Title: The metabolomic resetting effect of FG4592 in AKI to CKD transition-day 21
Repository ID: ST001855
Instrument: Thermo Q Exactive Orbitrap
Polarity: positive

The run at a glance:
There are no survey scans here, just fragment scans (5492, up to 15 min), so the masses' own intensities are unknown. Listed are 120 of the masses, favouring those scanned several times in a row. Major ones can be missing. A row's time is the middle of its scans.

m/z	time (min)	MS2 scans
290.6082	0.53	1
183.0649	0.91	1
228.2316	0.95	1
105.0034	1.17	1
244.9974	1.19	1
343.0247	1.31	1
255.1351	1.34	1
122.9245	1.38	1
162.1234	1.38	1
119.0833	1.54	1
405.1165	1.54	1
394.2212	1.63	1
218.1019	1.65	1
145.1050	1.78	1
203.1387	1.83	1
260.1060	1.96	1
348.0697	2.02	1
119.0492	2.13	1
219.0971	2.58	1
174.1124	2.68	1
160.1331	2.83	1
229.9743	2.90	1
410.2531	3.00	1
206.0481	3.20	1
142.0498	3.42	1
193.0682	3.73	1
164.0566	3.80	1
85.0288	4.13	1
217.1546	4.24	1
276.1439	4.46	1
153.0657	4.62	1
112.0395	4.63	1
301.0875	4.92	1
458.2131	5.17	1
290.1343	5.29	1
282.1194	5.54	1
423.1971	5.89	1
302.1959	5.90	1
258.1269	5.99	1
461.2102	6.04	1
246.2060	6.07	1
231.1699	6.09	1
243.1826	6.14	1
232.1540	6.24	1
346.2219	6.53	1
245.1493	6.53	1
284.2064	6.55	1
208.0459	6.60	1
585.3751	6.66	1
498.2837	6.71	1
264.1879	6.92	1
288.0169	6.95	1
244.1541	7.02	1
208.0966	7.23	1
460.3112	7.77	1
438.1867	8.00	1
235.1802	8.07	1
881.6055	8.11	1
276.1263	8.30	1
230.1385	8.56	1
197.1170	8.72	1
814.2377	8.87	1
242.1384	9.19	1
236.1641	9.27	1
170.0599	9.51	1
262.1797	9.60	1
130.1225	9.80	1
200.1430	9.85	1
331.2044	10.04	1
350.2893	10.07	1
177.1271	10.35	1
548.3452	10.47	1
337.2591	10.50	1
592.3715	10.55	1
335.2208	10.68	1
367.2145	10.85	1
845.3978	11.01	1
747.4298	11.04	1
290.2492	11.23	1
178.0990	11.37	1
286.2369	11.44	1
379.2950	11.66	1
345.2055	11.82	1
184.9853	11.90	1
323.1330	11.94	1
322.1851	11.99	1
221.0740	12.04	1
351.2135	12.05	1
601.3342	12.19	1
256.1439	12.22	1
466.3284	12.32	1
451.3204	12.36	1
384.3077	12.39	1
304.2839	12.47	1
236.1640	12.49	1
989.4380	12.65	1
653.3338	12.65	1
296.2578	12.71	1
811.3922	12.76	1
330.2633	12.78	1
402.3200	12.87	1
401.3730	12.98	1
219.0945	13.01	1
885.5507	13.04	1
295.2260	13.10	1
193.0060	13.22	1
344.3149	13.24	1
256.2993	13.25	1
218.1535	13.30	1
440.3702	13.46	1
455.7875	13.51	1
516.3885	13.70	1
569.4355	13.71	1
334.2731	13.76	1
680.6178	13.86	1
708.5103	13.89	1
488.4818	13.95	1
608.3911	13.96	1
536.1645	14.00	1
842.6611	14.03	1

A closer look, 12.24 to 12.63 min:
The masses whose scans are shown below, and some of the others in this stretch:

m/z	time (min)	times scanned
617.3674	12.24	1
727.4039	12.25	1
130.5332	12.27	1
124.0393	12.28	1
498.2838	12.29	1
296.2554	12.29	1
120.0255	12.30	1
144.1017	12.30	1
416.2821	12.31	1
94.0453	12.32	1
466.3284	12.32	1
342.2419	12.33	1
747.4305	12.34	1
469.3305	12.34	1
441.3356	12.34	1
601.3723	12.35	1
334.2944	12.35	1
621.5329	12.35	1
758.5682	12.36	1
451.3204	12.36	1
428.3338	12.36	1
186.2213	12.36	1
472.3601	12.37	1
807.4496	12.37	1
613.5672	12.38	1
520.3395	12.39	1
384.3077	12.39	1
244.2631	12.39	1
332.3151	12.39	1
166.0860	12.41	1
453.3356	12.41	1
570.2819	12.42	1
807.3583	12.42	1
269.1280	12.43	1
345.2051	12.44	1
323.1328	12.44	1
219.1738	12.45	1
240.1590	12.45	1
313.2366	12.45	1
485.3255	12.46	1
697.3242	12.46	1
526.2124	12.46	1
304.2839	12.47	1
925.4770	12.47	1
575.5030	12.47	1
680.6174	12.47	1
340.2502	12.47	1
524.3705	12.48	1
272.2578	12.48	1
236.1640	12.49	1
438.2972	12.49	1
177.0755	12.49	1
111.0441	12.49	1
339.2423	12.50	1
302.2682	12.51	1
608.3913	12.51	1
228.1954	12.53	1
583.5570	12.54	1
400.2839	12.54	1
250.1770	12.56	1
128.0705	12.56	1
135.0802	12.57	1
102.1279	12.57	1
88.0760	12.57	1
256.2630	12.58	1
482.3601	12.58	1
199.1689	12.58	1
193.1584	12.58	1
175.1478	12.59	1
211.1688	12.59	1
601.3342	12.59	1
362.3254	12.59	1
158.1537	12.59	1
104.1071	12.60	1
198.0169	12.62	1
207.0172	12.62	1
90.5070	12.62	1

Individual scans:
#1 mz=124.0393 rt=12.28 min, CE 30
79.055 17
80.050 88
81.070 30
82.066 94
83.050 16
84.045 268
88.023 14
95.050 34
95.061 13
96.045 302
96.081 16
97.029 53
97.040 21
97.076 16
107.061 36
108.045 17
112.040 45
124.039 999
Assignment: Assigned ions: 96.045 C5H6NO+, 80.050 C5H6N+. Ion formula C6H6NO2+; adduct and structure open.

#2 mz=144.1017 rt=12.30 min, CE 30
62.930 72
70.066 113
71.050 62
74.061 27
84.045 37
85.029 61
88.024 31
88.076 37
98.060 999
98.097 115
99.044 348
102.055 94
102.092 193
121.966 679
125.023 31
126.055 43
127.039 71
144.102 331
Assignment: Fragments: 102.092 C5H12NO+, 99.044 C5H7O2+, 98.097 C6H12N+, 98.060 C5H8NO+. Ion formula C7H14NO2+; adduct and structure open.

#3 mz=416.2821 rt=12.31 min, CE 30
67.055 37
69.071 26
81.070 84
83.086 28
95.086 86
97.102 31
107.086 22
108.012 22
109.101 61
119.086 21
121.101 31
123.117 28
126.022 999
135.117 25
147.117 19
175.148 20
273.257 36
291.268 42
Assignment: Fragments: 291.268 C20H35O+, 126.022 C2H8NO3S+, 109.101 C8H13+, 95.086 C7H11+, 81.070 C6H9+. Ion C22H42NO4S+, likely [M+H]+ of C22H41NO4S; structure open. Likely class: Fatty Acyls.

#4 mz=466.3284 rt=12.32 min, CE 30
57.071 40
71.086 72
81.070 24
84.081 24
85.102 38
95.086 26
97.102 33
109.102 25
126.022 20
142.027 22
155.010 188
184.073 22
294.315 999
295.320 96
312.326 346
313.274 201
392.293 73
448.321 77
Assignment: Fragment formulas: 313.274 C19H37O3+, 294.315 C20H40N+, 155.010 C3H8O5P+. Ion C23H49NO6P+, likely [M+H]+ of C23H48NO6P; structure open. Likely class: Glycerophospholipids.

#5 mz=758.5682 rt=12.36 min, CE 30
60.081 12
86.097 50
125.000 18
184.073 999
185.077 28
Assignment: Assigned product ions: 184.073 C5H15NO4P+, 86.097 C5H12N+. Lipid: PC 34:2 (C42H80NO8P, [M+H]+).

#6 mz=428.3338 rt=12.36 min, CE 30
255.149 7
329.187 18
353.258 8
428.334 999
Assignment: Ion formula probably C22H47NNaO5+. Another ion of the same compound would help confirm this.

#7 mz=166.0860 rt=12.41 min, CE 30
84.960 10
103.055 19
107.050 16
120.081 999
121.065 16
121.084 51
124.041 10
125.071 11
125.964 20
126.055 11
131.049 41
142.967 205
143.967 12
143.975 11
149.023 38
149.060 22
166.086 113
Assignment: Assigned product ions: 131.049 C9H7O+, 120.081 C8H10N+. Ion formula C9H12NO2+; adduct and structure open. Likely class: Carboxylic acids and derivatives.

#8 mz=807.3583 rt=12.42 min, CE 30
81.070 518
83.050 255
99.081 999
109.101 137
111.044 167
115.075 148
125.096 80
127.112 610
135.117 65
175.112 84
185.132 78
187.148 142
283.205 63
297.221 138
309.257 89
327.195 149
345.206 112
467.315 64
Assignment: By mass alone: 127.112 C8H15O+, 111.044 C6H7O2+, 99.081 C6H11O+, 83.050 C5H7O+, 81.070 C6H9+.

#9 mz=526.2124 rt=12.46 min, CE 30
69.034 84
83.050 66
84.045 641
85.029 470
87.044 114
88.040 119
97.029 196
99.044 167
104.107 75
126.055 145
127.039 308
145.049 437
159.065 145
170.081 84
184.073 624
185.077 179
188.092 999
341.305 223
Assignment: By mass alone: 127.039 C6H7O3+, 99.044 C5H7O2+, 97.029 C5H5O2+, 85.029 C4H5O2+, 84.045 C4H6NO+. Commonly read as 84.045 (glutamate or glutamine fragment), though other structures fit.

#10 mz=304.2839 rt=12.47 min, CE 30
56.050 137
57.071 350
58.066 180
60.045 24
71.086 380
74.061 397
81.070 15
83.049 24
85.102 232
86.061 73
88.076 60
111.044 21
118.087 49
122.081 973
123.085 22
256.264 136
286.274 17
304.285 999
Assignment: Fragment formulas: 122.081 C4H12NO3+, 85.102 C6H13+, 74.061 C3H8NO+, 71.086 C5H11+, 58.066 C3H8N+, 57.071 C4H9+. Ion formula C17H38NO3+; adduct and structure open.

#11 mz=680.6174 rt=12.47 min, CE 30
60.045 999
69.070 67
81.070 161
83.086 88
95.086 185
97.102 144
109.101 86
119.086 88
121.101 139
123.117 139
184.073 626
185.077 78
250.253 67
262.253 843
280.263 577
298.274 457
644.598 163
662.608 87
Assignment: Losses from the precursor: 2 H2O to 644.598. By mass alone: 123.117 C9H15+, 121.101 C9H13+, 97.102 C7H13+, 95.086 C7H11+, 81.070 C6H9+.

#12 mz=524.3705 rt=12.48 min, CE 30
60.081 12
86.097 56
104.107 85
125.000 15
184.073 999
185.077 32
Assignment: Peaks explained: 184.073 C5H15NO4P+, 104.107 C5H14NO+, 86.097 C5H12N+. Level 3: LPC 18:0 | C26H54NO7P | [M+H]+.

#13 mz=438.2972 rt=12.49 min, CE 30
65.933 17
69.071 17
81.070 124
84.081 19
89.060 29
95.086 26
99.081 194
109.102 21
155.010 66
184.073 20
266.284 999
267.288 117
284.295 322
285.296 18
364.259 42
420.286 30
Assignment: Fragments: 284.295 C18H38NO+, 266.284 C18H36N+, 155.010 C3H8O5P+, 81.070 C6H9+. C21H44NO6P, [M+H]+: LPE O-16:1 or an isomer (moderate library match). Belongs to ether lysophosphatidylethanolamine.

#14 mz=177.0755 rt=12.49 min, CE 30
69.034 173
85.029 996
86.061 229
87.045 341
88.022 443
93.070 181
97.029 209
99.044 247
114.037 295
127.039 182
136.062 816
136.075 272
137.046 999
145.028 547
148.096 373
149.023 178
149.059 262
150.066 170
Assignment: By mass alone: 137.046 C5H5N4O+, 136.062 C5H6N5+, 99.044 C5H7O2+, 87.045 C4H7O2+, 85.029 C4H5O2+. Commonly read as 136.062 (protonated adenine), though other structures fit. The spectrum may be mixed.

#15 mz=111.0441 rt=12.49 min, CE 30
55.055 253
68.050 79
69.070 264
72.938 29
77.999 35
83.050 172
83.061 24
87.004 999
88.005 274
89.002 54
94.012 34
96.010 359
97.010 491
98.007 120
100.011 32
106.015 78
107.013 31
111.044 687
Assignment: Ion formula probably C6H7O2+. A better scan would help confirm this. Some main peaks are unassigned, so the spectrum may be mixed. The spectrum may be mixed.

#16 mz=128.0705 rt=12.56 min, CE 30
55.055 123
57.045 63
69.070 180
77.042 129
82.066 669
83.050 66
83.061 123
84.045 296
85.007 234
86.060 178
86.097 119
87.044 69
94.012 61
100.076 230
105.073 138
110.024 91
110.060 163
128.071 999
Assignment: Fragment formulas: 100.076 C5H10NO+, 84.045 C4H6NO+, 82.066 C5H8N+, 69.070 C5H9+. Ion formula C6H10NO2+; adduct and structure open.

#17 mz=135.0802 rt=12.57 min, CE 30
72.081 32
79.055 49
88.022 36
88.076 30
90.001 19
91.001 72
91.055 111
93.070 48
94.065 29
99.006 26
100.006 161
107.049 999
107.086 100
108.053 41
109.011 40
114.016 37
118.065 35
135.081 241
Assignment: Losses from the precursor: C2H4 to 107.049. Ion C9H11O+, likely [M+H]+ of C9H10O; structure open. Likely class: Benzene and substituted derivatives. A better scan would help confirm this.
Candidates for C9H10O [M+H]+, with the chance of each:
  2,4-Dimethylbenzaldehyde, Cc1ccc(C=O)c(C)c1: 0.20
  3,4-Dimethylbenzaldehyde, Cc1ccc(C=O)cc1C: 0.08
  3,5-Dimethylbenzaldehyde, Cc1cc(C)cc(C=O)c1: 0.04
  2,3-Dimethylbenzaldehyde, Cc1cccc(C=O)c1C: 0.03
  something else: 0.65

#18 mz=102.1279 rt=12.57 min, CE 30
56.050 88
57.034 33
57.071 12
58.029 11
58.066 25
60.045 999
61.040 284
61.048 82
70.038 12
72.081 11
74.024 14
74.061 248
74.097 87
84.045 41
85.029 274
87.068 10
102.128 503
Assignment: Ion formula C6H16N+; adduct and structure open. The spectrum may be mixed.

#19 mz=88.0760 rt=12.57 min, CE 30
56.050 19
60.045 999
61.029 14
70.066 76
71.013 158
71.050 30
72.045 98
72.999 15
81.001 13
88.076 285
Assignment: Losses from the precursor: C2H4 to 60.045. Assigned product ions: 72.045 C3H6NO+, 60.045 C2H6NO+. Ion C4H10NO+, likely [M+H]+ of C4H9NO; structure open.
Candidates for C4H9NO [M+H]+, with the chance of each:
  N-ethylacetamide, CCNC(C)=O: 0.37
  Butyramide, CCCC(N)=O: 0.08
  something else: 0.55

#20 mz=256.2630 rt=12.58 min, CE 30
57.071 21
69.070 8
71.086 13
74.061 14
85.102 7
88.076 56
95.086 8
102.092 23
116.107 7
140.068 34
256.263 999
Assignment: Assigned ions: 102.092 C5H12NO+, 88.076 C4H10NO+. [M+H]+ of C16H33NO: Palmitamide, CCCCCCCCCCCCCCCC(N)=O, or an isomer much like it. Likely class: Fatty Acyls.

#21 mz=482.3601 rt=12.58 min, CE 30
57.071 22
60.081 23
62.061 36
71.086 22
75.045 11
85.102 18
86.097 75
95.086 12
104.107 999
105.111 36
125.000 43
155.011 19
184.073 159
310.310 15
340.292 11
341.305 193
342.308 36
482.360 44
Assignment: LPC O-16:0, C24H52NO6P, [M+H]+ (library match). (ether lysophosphatidylcholine)

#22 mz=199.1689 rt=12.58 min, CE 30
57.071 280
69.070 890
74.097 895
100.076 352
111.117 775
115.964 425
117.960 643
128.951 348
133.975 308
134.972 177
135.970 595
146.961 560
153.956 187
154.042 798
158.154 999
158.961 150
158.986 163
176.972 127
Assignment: Fragment formulas: 111.117 C8H15+, 69.070 C5H9+, 57.071 C4H9+. Ion formula probably C12H23O2+. Some main peaks are unassigned, so the spectrum may be mixed. The spectrum may be mixed.

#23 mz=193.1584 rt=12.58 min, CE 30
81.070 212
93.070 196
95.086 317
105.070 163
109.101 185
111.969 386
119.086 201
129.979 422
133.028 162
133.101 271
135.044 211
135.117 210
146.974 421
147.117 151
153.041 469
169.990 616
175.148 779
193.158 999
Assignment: Losses from the precursor: H2O to 175.148. By mass alone: 135.117 C10H15+, 133.101 C10H13+, 119.086 C9H11+, 95.086 C7H11+, 81.070 C6H9+. The spectrum may be mixed.

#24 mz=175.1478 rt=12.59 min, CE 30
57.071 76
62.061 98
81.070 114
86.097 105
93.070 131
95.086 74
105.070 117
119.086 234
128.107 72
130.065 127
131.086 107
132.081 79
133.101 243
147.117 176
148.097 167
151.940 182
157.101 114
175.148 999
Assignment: Losses from the precursor: C2H4 to 147.117, C3H6 to 133.101, C4H8 to 119.086. By mass alone: 147.117 C11H15+, 119.086 C9H11+, 105.070 C8H9+, 93.070 C7H9+, 81.070 C6H9+.

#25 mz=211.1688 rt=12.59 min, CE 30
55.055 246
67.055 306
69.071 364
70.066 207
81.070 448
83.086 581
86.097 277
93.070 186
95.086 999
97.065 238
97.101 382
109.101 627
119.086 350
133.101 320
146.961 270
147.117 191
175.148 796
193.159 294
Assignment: Losses from the precursor: H2O to 193.159, 2 H2O to 175.148. By mass alone: 109.101 C8H13+, 97.101 C7H13+, 95.086 C7H11+, 83.086 C6H11+, 81.070 C6H9+.

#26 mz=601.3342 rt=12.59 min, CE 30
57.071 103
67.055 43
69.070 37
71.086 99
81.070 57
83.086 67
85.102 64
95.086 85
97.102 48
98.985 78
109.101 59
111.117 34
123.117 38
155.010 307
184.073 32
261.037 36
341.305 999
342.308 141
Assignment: Assigned product ions: 341.305 C21H41O3+, 155.010 C3H8O5P+, 98.985 H4O4P+, 95.086 C7H11+, 71.086 C5H11+, 57.071 C4H9+. Probably LPI 18:0, C27H53O12P, as [M+H]+.

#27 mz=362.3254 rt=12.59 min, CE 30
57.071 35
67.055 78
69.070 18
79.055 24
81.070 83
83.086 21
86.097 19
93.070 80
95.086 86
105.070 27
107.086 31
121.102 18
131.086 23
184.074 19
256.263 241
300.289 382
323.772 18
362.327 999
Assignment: Fragment formulas: 256.263 C16H34NO+, 95.086 C7H11+, 81.070 C6H9+. Ion C20H44NO4+, likely [M+H]+ of C20H43NO4; structure open.
Candidates for C20H43NO4 [M+H]+, with the chance of each:
  CCCCCCCCCCCCN(CCOCCO)CCOCCO: 0.36
  something else: 0.64

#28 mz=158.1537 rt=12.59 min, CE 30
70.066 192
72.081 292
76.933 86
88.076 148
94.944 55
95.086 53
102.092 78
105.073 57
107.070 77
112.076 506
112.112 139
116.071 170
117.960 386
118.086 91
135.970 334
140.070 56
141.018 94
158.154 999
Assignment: Assigned ions: 112.112 C7H14N+, 88.076 C4H10NO+, 72.081 C4H10N+, 70.066 C4H8N+. Ion C9H20NO+, likely [M+H]+ of C9H19NO; structure open. The spectrum may be mixed.

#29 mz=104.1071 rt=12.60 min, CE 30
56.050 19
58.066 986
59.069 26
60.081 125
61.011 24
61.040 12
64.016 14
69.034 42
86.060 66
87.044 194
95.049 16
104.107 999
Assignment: Losses from the precursor: C2H6O to 58.066. [M]+ of C5H14NO, probably Choline, C[N+](C)(C)CCO. Likely class: Organonitrogen compounds. A better scan would help confirm this. The spectrum may be mixed.
Candidates for C5H14NO [M]+, with the chance of each:
  Choline, C[N+](C)(C)CCO: 0.88
  something else: 0.12

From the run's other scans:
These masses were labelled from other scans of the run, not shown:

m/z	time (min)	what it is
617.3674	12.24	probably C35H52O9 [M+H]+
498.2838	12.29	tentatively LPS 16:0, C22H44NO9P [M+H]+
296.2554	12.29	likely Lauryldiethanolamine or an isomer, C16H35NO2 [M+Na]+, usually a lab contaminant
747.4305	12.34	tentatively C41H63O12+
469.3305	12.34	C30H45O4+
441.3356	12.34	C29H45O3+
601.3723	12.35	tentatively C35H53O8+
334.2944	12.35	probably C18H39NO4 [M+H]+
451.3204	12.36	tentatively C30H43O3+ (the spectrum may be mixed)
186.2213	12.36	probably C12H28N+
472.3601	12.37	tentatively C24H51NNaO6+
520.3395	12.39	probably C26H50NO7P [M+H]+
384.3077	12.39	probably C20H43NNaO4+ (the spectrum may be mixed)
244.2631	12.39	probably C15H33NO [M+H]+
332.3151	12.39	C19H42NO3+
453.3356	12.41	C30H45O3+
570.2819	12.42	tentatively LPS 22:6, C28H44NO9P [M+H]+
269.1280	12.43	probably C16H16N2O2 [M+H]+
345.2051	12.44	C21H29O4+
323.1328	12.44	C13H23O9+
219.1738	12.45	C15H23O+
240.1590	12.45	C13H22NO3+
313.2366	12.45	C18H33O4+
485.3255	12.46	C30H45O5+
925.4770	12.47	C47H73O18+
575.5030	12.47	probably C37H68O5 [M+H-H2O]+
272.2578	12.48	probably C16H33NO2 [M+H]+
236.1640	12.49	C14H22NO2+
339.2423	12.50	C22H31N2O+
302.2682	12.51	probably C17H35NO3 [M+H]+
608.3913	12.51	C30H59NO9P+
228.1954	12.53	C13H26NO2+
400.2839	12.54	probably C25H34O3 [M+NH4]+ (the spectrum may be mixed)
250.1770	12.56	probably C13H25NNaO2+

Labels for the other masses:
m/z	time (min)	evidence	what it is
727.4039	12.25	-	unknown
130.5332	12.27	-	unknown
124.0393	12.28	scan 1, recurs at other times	C6H6NO2+ (perhaps background, or a peak's tail)
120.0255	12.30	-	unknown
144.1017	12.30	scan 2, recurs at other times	C7H14NO2+ (perhaps background, or a peak's tail)
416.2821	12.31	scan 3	probably C22H41NO4S [M+H]+
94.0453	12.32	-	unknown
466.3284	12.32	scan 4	probably C23H48NO6P [M+H]+
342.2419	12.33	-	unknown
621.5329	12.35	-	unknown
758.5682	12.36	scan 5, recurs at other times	PC 34:2, C42H80NO8P [M+H]+ (perhaps background, or a peak's tail)
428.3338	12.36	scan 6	tentatively C22H47NNaO5+
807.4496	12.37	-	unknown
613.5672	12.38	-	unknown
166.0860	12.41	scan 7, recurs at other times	C9H12NO2+ (perhaps background, or a peak's tail)
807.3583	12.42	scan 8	unknown
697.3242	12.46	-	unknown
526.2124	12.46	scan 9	unknown
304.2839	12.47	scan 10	C17H38NO3+
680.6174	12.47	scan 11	unknown
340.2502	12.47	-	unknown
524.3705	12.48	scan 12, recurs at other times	LPC 18:0, C26H54NO7P [M+H]+ (perhaps background, or a peak's tail)
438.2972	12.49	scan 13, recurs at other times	tentatively LPE O-16:1 or an isomer, C21H44NO6P [M+H]+ (perhaps background, or a peak's tail)
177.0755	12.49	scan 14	unknown
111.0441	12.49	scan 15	tentatively C6H7O2+ (the spectrum may be mixed)
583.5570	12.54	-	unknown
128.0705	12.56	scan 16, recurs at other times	C6H10NO2+ (perhaps background, or a peak's tail)
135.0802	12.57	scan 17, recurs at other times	probably C9H10O [M+H]+ (perhaps background, or a peak's tail)
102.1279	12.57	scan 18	probably C6H16N+ (the spectrum may be mixed)
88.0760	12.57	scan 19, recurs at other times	probably C4H9NO [M+H]+ (perhaps background, or a peak's tail)
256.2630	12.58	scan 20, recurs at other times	Palmitamide or an isomer, C16H33NO [M+H]+, usually a lab contaminant (perhaps background, or a peak's tail)
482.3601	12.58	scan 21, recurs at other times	putatively LPC O-16:0, C24H52NO6P [M+H]+ (perhaps background, or a peak's tail)
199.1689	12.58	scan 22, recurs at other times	tentatively C12H23O2+ (the spectrum may be mixed) (perhaps background, or a peak's tail)
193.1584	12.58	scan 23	unknown
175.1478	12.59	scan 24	unknown
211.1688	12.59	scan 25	unknown
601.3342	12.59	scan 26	likely LPI 18:0, C27H53O12P [M+H]+
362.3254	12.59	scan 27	probably C20H43NO4 [M+H]+
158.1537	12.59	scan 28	probably C9H19NO [M+H]+ (the spectrum may be mixed)
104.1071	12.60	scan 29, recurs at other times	likely Choline, C5H14NO [M]+ (the spectrum may be mixed) (perhaps background, or a peak's tail)
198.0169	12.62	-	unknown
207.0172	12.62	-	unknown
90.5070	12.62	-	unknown